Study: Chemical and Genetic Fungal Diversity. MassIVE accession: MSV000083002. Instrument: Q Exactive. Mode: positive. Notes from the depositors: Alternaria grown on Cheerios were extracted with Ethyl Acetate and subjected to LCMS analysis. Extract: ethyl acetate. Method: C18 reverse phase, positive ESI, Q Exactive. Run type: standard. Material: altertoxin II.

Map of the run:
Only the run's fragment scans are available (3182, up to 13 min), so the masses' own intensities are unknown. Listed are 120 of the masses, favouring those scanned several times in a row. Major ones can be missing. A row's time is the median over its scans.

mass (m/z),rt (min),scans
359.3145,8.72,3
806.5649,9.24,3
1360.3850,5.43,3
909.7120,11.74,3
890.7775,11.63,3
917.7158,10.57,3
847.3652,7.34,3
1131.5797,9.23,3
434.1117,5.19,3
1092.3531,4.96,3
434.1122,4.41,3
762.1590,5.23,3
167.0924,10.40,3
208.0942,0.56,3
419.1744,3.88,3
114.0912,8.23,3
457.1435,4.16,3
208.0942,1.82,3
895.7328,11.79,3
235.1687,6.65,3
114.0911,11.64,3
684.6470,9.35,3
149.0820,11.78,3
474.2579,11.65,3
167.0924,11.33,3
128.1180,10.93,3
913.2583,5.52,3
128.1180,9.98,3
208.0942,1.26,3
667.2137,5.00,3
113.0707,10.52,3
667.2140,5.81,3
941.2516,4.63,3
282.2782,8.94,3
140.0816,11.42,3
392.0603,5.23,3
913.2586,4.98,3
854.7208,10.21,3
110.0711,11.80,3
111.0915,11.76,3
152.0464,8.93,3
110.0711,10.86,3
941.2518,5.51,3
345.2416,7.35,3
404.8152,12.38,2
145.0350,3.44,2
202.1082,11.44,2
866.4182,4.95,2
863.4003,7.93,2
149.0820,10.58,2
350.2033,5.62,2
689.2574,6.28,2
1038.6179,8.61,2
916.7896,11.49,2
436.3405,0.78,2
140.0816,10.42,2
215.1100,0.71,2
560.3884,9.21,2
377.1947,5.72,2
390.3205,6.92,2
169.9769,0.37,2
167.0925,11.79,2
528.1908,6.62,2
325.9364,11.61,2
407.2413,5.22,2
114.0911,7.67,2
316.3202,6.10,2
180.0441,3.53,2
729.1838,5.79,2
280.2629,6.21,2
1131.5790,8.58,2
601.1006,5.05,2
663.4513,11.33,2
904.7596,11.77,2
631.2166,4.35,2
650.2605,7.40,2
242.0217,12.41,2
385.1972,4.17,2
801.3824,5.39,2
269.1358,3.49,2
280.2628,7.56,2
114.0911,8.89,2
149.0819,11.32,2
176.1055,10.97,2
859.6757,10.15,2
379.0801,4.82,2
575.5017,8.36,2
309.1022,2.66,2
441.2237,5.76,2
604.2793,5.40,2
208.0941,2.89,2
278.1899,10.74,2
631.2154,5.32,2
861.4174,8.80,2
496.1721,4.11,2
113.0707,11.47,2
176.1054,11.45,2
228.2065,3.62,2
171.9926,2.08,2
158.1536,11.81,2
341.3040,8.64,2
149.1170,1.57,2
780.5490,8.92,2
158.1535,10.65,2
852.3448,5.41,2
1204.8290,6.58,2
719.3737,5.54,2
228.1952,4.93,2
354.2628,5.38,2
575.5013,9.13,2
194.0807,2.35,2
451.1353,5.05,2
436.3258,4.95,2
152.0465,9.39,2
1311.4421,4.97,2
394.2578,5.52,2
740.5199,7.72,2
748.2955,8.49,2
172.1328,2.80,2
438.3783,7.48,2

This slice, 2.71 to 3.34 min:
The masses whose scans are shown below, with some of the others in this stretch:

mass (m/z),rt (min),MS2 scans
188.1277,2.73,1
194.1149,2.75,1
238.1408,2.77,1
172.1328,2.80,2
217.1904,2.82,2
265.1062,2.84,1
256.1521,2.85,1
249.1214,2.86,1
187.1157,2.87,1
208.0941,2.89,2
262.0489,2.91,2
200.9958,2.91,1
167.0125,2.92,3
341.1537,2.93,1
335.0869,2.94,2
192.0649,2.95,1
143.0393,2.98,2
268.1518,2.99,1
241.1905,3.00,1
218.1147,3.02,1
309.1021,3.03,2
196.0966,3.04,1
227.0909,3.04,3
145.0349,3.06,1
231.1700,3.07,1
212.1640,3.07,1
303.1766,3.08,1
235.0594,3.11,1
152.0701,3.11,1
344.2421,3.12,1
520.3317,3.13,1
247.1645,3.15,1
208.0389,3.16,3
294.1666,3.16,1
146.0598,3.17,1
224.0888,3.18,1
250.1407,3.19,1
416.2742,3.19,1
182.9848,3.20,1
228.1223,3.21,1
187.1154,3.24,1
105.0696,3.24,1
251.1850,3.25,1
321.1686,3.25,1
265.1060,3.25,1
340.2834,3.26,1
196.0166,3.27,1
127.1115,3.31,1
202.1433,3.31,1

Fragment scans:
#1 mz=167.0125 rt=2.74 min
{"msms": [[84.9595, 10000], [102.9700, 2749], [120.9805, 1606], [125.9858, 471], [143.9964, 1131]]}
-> Reads as inorganic or metal-containing ion. Confidence 0.80.

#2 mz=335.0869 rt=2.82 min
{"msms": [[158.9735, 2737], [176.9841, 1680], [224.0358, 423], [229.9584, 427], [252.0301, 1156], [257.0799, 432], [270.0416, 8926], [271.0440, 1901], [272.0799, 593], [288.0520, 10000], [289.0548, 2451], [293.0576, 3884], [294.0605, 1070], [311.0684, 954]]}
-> Probably not a sample metabolite as such: calcium adduct ion, CaC11H21NO8+. Confidence 0.54.

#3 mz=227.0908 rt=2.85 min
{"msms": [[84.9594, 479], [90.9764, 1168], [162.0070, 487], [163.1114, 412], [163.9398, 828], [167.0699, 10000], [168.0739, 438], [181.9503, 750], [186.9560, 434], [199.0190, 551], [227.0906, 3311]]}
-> Likely formula C11H14O5 ([M+H]+, ion C11H15O5+). This scan alone may not settle the call. Confidence 0.90.
Peaks: m/z 227.0906 C11H15O5+ (precursor) | m/z 167.0699 C9H11O3+
Possible structures for C11H14O5 [M+H]+ (probability): 24% pyrenocine B, COc1cc(=O)oc(C)c1C(=O)CC(C)O | 3% Cc1c(O)c2c(oc1=O)C(C)(O)C(C)OC2 | 73% other

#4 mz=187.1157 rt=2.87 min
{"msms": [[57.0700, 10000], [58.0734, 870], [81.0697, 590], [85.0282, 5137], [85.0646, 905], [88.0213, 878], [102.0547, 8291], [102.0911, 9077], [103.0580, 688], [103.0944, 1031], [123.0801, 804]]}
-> Tentative composition C9H16NO3+. The selected precursor is its M+1 isotope peak. Confidence 0.89.

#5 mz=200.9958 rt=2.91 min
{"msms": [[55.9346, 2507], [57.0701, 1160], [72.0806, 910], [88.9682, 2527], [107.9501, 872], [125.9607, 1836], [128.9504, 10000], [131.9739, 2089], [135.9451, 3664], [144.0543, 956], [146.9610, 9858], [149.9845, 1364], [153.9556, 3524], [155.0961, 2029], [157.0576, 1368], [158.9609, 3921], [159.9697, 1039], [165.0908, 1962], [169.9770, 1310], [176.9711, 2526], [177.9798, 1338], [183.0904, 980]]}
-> Reads as inorganic or metal-containing ion. Confidence 0.80.

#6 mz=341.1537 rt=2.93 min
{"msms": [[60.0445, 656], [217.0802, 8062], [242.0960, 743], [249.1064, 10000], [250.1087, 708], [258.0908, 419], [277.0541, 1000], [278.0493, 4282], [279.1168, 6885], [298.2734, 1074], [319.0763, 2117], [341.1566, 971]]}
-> Tentatively COCN(CO)c1nc(NCO)nc(N(COC)COC)n1 or a related isomer (C11H22N6O5, [M+Na]+). This ion alone may not settle the call. Confidence 0.51.
Peaks: m/z 341.1566 C11H22N6NaO5+ (precursor) | m/z 279.1168 C9H16N6NaO3+ | m/z 249.1064 C8H14N6NaO2+ | m/z 217.0802 C6H11N5O4+• | m/z 60.0445 C2H6NO+

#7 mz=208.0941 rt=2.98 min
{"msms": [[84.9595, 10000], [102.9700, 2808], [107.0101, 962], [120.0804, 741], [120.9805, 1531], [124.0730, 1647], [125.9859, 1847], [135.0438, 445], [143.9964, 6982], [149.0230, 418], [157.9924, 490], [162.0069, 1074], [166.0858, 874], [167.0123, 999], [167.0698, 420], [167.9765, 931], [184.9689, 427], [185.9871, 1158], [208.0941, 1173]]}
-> Tentative composition C9H15NNaO3+. This ion alone may not settle the call. Much of the strong signal is not assigned to this ion.

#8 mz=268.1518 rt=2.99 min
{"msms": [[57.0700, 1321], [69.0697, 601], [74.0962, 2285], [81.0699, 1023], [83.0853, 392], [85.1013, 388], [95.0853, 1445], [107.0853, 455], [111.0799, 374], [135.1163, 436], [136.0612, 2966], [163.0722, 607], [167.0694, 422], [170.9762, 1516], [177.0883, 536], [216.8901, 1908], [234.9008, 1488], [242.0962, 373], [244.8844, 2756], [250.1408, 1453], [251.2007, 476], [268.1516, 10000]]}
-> Losses from the precursor: H2O to 250.1408, C3H9NO2 to 177.0883. Fragments with one fitting formula: 136.0612 C5H6N5+, 111.0799 C7H11O+, 95.0853 C7H11+, 85.1013 C6H13+, 83.0853 C6H11+, 81.0699 C6H9+, 74.0962 C4H12N+, 69.0697 C5H9+, 57.0700 C4H9+. Commonly read as 136.0612 (protonated adenine), though other structures fit.

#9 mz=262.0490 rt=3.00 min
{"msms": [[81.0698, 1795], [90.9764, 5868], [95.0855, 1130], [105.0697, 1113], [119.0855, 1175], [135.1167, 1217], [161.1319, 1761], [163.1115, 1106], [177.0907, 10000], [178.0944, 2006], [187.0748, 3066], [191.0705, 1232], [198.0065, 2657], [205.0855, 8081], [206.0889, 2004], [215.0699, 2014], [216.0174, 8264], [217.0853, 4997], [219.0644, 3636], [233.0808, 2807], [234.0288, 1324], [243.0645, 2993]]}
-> Probably not a sample metabolite as such: calcium adduct ion, CaC7H15N4O2Cl+. Confidence 0.64.

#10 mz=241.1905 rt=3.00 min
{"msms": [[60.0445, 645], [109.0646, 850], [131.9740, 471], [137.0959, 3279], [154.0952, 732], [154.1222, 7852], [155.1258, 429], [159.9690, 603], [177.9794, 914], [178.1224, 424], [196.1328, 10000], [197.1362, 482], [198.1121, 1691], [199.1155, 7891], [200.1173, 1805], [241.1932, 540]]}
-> Likely formula C13H21NO2 ([M+NH4]+, ion C13H25N2O2+). Confidence 0.74.
Peaks: m/z 241.1932 C13H25N2O2+ (precursor) | m/z 196.1328 C11H18NO2+ | m/z 178.1224 C11H16NO+ | m/z 154.1222 C9H16NO+ | m/z 137.0959 C9H13O+ | m/z 109.0646 C7H9O+ | m/z 60.0445 C2H6NO+

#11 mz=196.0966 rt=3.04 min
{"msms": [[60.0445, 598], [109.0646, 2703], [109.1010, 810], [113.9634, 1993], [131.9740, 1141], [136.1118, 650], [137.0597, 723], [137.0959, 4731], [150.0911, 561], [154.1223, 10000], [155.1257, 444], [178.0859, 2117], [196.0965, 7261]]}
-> Tentative composition C10H14NO3+.

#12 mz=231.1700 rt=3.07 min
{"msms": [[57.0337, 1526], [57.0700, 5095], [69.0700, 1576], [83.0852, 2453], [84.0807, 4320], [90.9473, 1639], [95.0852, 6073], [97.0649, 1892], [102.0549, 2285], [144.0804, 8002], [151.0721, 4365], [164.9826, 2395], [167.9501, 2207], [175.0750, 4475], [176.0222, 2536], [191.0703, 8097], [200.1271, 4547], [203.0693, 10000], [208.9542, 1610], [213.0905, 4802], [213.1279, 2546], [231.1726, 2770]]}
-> Tentative composition C11H23N2O3+. This scan alone may not settle the call.

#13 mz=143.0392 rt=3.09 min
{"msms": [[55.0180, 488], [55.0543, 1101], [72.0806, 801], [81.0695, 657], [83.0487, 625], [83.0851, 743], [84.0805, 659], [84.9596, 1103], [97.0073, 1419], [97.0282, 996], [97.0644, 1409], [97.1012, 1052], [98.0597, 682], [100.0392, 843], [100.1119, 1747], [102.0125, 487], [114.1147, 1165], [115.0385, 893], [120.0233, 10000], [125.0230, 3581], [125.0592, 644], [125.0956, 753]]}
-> Fragments with one fitting formula: 98.0597 C5H8NO+, 97.0644 C6H9O+, 83.0487 C5H7O+, 81.0695 C6H9+.

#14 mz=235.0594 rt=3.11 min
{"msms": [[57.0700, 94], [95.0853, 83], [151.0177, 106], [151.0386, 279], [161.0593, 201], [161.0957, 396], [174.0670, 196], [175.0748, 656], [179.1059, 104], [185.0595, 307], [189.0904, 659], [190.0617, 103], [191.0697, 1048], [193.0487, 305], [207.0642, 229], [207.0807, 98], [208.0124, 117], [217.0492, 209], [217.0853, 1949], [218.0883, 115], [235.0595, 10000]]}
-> Ion formula C12H11O5+; adduct and structure open. This scan alone may not settle the call.

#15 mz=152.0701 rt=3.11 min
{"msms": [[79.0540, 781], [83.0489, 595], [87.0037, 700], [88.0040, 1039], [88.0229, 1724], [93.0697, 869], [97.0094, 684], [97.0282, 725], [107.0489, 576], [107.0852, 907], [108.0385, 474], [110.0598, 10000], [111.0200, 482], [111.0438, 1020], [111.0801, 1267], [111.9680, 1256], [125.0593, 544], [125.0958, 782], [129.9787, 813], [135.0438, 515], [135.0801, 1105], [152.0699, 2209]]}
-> Likely formula C8H9NO2 ([M+H]+, ion C8H10NO2+). Confidence 0.87.
Peaks: m/z 152.0699 C8H10NO2+ (precursor) | m/z 135.0438 C8H7O2+ | m/z 125.0593 C7H9O2+ | m/z 111.0438 C6H7O2+ | m/z 110.0598 C6H8NO+ | m/z 107.0489 C7H7O+ | m/z 97.0282 C5H5O2+ | m/z 93.0697 C7H9+ | m/z 83.0489 C5H7O+ | m/z 79.0540 C6H7+
Possible structures for C8H9NO2 [M+H]+ (probability): 22% Acetaminophen, CC(=O)Nc1ccc(O)cc1 | 8% 3-Acetamidophenol, CC(=O)Nc1cccc(O)c1 | 70% other

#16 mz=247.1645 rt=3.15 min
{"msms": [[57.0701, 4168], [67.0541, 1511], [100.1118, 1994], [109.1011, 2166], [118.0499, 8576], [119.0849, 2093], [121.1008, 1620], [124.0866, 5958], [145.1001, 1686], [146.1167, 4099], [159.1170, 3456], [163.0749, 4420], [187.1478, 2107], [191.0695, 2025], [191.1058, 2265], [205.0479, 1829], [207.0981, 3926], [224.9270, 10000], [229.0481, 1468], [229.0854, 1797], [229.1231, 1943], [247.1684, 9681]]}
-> Tentative composition C11H23N2O4+. This ion alone may not settle the call.

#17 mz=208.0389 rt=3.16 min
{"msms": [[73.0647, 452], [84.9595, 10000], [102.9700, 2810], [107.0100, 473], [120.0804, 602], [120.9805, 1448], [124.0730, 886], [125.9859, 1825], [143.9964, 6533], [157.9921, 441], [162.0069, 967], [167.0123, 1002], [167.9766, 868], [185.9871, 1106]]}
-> Probably not a sample metabolite as such: calcium adduct ion, CaC7H10N3O2+. Confidence 0.63.

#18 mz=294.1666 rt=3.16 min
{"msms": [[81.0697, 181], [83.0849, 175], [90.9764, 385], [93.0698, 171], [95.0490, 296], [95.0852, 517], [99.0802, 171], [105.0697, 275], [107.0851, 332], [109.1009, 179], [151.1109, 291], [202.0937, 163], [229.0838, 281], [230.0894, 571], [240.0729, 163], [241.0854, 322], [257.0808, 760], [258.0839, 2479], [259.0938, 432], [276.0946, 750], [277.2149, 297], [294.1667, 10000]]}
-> Tentative composition C14H25NNaO4+. This ion alone may not settle the call.

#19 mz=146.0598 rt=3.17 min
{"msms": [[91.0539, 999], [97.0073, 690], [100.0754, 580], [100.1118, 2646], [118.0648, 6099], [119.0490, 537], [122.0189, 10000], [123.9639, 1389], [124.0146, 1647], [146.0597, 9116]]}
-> Tentative composition C9H8NO+. Much of the strong signal is not assigned to this ion.

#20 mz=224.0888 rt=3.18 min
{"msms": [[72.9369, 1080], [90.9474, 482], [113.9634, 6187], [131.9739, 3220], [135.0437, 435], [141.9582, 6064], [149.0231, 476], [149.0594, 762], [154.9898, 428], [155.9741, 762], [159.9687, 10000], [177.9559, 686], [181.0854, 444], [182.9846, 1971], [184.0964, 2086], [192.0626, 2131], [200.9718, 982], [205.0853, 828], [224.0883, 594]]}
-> Tentative composition C9H15NNaO4+. This scan alone may not settle the call. Much of the strong signal is not assigned to this ion.

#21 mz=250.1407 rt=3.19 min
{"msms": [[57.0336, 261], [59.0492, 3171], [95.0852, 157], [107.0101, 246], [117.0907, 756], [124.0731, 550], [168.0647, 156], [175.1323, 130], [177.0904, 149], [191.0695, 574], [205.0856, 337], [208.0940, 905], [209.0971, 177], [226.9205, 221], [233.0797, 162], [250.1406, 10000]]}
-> Likely formula C12H21NO3 ([M+Na]+, ion C12H21NNaO3+). This ion alone may not settle the call. Confidence 0.75.
Peaks: m/z 250.1406 C12H21NNaO3+ (precursor) | m/z 208.0940 C9H15NNaO3+ | m/z 177.0904 C11H13O2+ | m/z 175.1323 C9H19O3+ | m/z 124.0731 C5H11NNaO+ | m/z 117.0907 C6H13O2+ | m/z 107.0101 C4H4NaO2+ | m/z 95.0852 C7H11+ | m/z 59.0492 C3H7O+ | m/z 57.0336 C3H5O+

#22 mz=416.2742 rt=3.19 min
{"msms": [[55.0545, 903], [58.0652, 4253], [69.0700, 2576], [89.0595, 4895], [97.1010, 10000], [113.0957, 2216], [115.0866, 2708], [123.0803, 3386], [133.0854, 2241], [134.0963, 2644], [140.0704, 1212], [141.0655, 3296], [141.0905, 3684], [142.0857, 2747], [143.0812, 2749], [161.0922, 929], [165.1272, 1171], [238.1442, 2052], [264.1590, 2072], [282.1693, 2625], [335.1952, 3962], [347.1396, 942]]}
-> Candidate ion formulas, none certain: C20H38N3O6+, score 0.49. Fragments with one fitting formula: 165.1272 C11H17O+, 161.0922 C6H13N2O3+, 143.0812 C6H11N2O2+, 142.0857 C7H12NO2+, 141.0905 C8H13O2+, 141.0655 C6H9N2O2+, 140.0704 C7H10NO2+, 134.0963 C9H12N+, 133.0854 C6H13O3+, 123.0803 C8H11O+, 115.0866 C5H11N2O+, 113.0957 C7H13O+, 97.1010 C7H13+, 89.0595 C4H9O2+, 69.0700 C5H9+, 58.0652 C3H8N+, 55.0545 C4H7+. Commonly read as 133.0854 (polyethylene glycol unit), 89.0595 (polyethylene glycol unit), though other structures fit.

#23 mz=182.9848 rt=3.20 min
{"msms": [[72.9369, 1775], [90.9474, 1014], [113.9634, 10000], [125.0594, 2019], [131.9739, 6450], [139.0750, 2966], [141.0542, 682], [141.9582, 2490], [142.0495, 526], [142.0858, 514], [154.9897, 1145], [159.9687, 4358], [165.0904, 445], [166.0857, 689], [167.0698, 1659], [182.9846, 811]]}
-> Probably not a sample metabolite as such: iron adduct ion, FeC5H7N2O2+. Confidence 0.94.

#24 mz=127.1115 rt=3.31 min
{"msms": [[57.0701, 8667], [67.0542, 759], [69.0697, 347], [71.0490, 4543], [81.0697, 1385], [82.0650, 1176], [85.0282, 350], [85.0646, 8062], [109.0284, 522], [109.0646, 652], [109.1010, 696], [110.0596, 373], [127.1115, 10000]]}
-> Likely formula C8H14O ([M+H]+, ion C8H15O+). Confidence 0.85.
Peaks: m/z 127.1115 C8H15O+ (precursor) | m/z 109.1010 C8H13+ | m/z 85.0646 C5H9O+ | m/z 81.0697 C6H9+ | m/z 71.0490 C4H7O+ | m/z 69.0697 C5H9+ | m/z 67.0542 C5H7+ | m/z 57.0701 C4H9+
Possible structures for C8H14O [M+H]+ (probability): 26% Oct-1-en-3-one, C=CC(=O)CCCCC | 5% 3-ethenylhex-1-en-3-ol, C=CC(O)(C=C)CCC | 4% octa-1,5-dien-4-ol, C=CCC(O)C=CCC | 4% 4-methylhepta-1,6-dien-4-ol, C=CCC(C)(O)CC=C | 61% other

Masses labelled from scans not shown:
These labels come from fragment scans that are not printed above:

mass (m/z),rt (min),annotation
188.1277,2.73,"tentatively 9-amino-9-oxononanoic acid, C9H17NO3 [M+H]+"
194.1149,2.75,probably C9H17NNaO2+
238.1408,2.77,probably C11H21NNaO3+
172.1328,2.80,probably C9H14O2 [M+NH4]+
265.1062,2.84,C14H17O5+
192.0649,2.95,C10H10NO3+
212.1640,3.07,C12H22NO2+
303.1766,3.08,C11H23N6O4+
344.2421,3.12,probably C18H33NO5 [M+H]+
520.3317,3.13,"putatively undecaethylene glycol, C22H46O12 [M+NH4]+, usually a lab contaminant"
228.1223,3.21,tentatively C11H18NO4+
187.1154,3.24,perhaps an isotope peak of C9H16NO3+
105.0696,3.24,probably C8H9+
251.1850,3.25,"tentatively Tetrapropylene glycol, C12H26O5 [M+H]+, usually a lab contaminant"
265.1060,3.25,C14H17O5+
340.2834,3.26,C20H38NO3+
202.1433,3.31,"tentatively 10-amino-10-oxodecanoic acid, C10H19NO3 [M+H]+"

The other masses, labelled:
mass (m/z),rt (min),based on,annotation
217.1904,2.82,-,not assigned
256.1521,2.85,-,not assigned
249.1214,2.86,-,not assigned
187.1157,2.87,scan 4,perhaps an isotope peak of C9H16NO3+
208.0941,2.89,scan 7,tentatively C9H15NNaO3+ (the spectrum may be mixed)
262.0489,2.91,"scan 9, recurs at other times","probably a calcium adduct ion (perhaps background, or a peak's tail)"
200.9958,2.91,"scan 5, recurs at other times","probably an inorganic or metal-containing ion (perhaps background, or a peak's tail)"
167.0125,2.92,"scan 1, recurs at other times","probably an inorganic or metal-containing ion (perhaps background, or a peak's tail)"
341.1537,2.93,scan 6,"tentatively COCN(CO)c1nc(NCO)nc(N(COC)COC)n1 or an isomer, C11H22N6O5 [M+Na]+, usually a lab contaminant"
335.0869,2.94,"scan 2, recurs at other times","probably a calcium adduct ion (perhaps background, or a peak's tail)"
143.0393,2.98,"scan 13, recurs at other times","not assigned (perhaps background, or a peak's tail)"
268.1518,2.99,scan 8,not assigned
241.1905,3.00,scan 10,probably C13H21NO2 [M+NH4]+
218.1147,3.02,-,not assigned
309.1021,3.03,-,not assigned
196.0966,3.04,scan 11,tentatively C10H14NO3+
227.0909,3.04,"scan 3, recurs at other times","probably C11H14O5 [M+H]+ (perhaps background, or a peak's tail)"
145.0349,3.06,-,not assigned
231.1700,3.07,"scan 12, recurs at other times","tentatively C11H23N2O3+ (perhaps background, or a peak's tail)"
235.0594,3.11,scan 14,probably C12H11O5+
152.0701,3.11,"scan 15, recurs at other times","probably C8H9NO2 [M+H]+ (perhaps background, or a peak's tail)"
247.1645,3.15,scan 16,tentatively C11H23N2O4+
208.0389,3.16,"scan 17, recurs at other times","probably a calcium adduct ion (perhaps background, or a peak's tail)"
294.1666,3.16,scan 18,tentatively C14H25NNaO4+
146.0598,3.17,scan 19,tentatively C9H8NO+ (the spectrum may be mixed)
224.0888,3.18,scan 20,tentatively C9H15NNaO4+ (the spectrum may be mixed)
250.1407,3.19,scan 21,probably C12H21NO3 [M+Na]+
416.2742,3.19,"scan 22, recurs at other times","not assigned (perhaps background, or a peak's tail)"
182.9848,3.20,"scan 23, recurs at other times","probably an iron adduct ion (perhaps background, or a peak's tail)"
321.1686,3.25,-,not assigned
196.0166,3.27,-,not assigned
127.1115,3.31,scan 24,probably C8H14O [M+H]+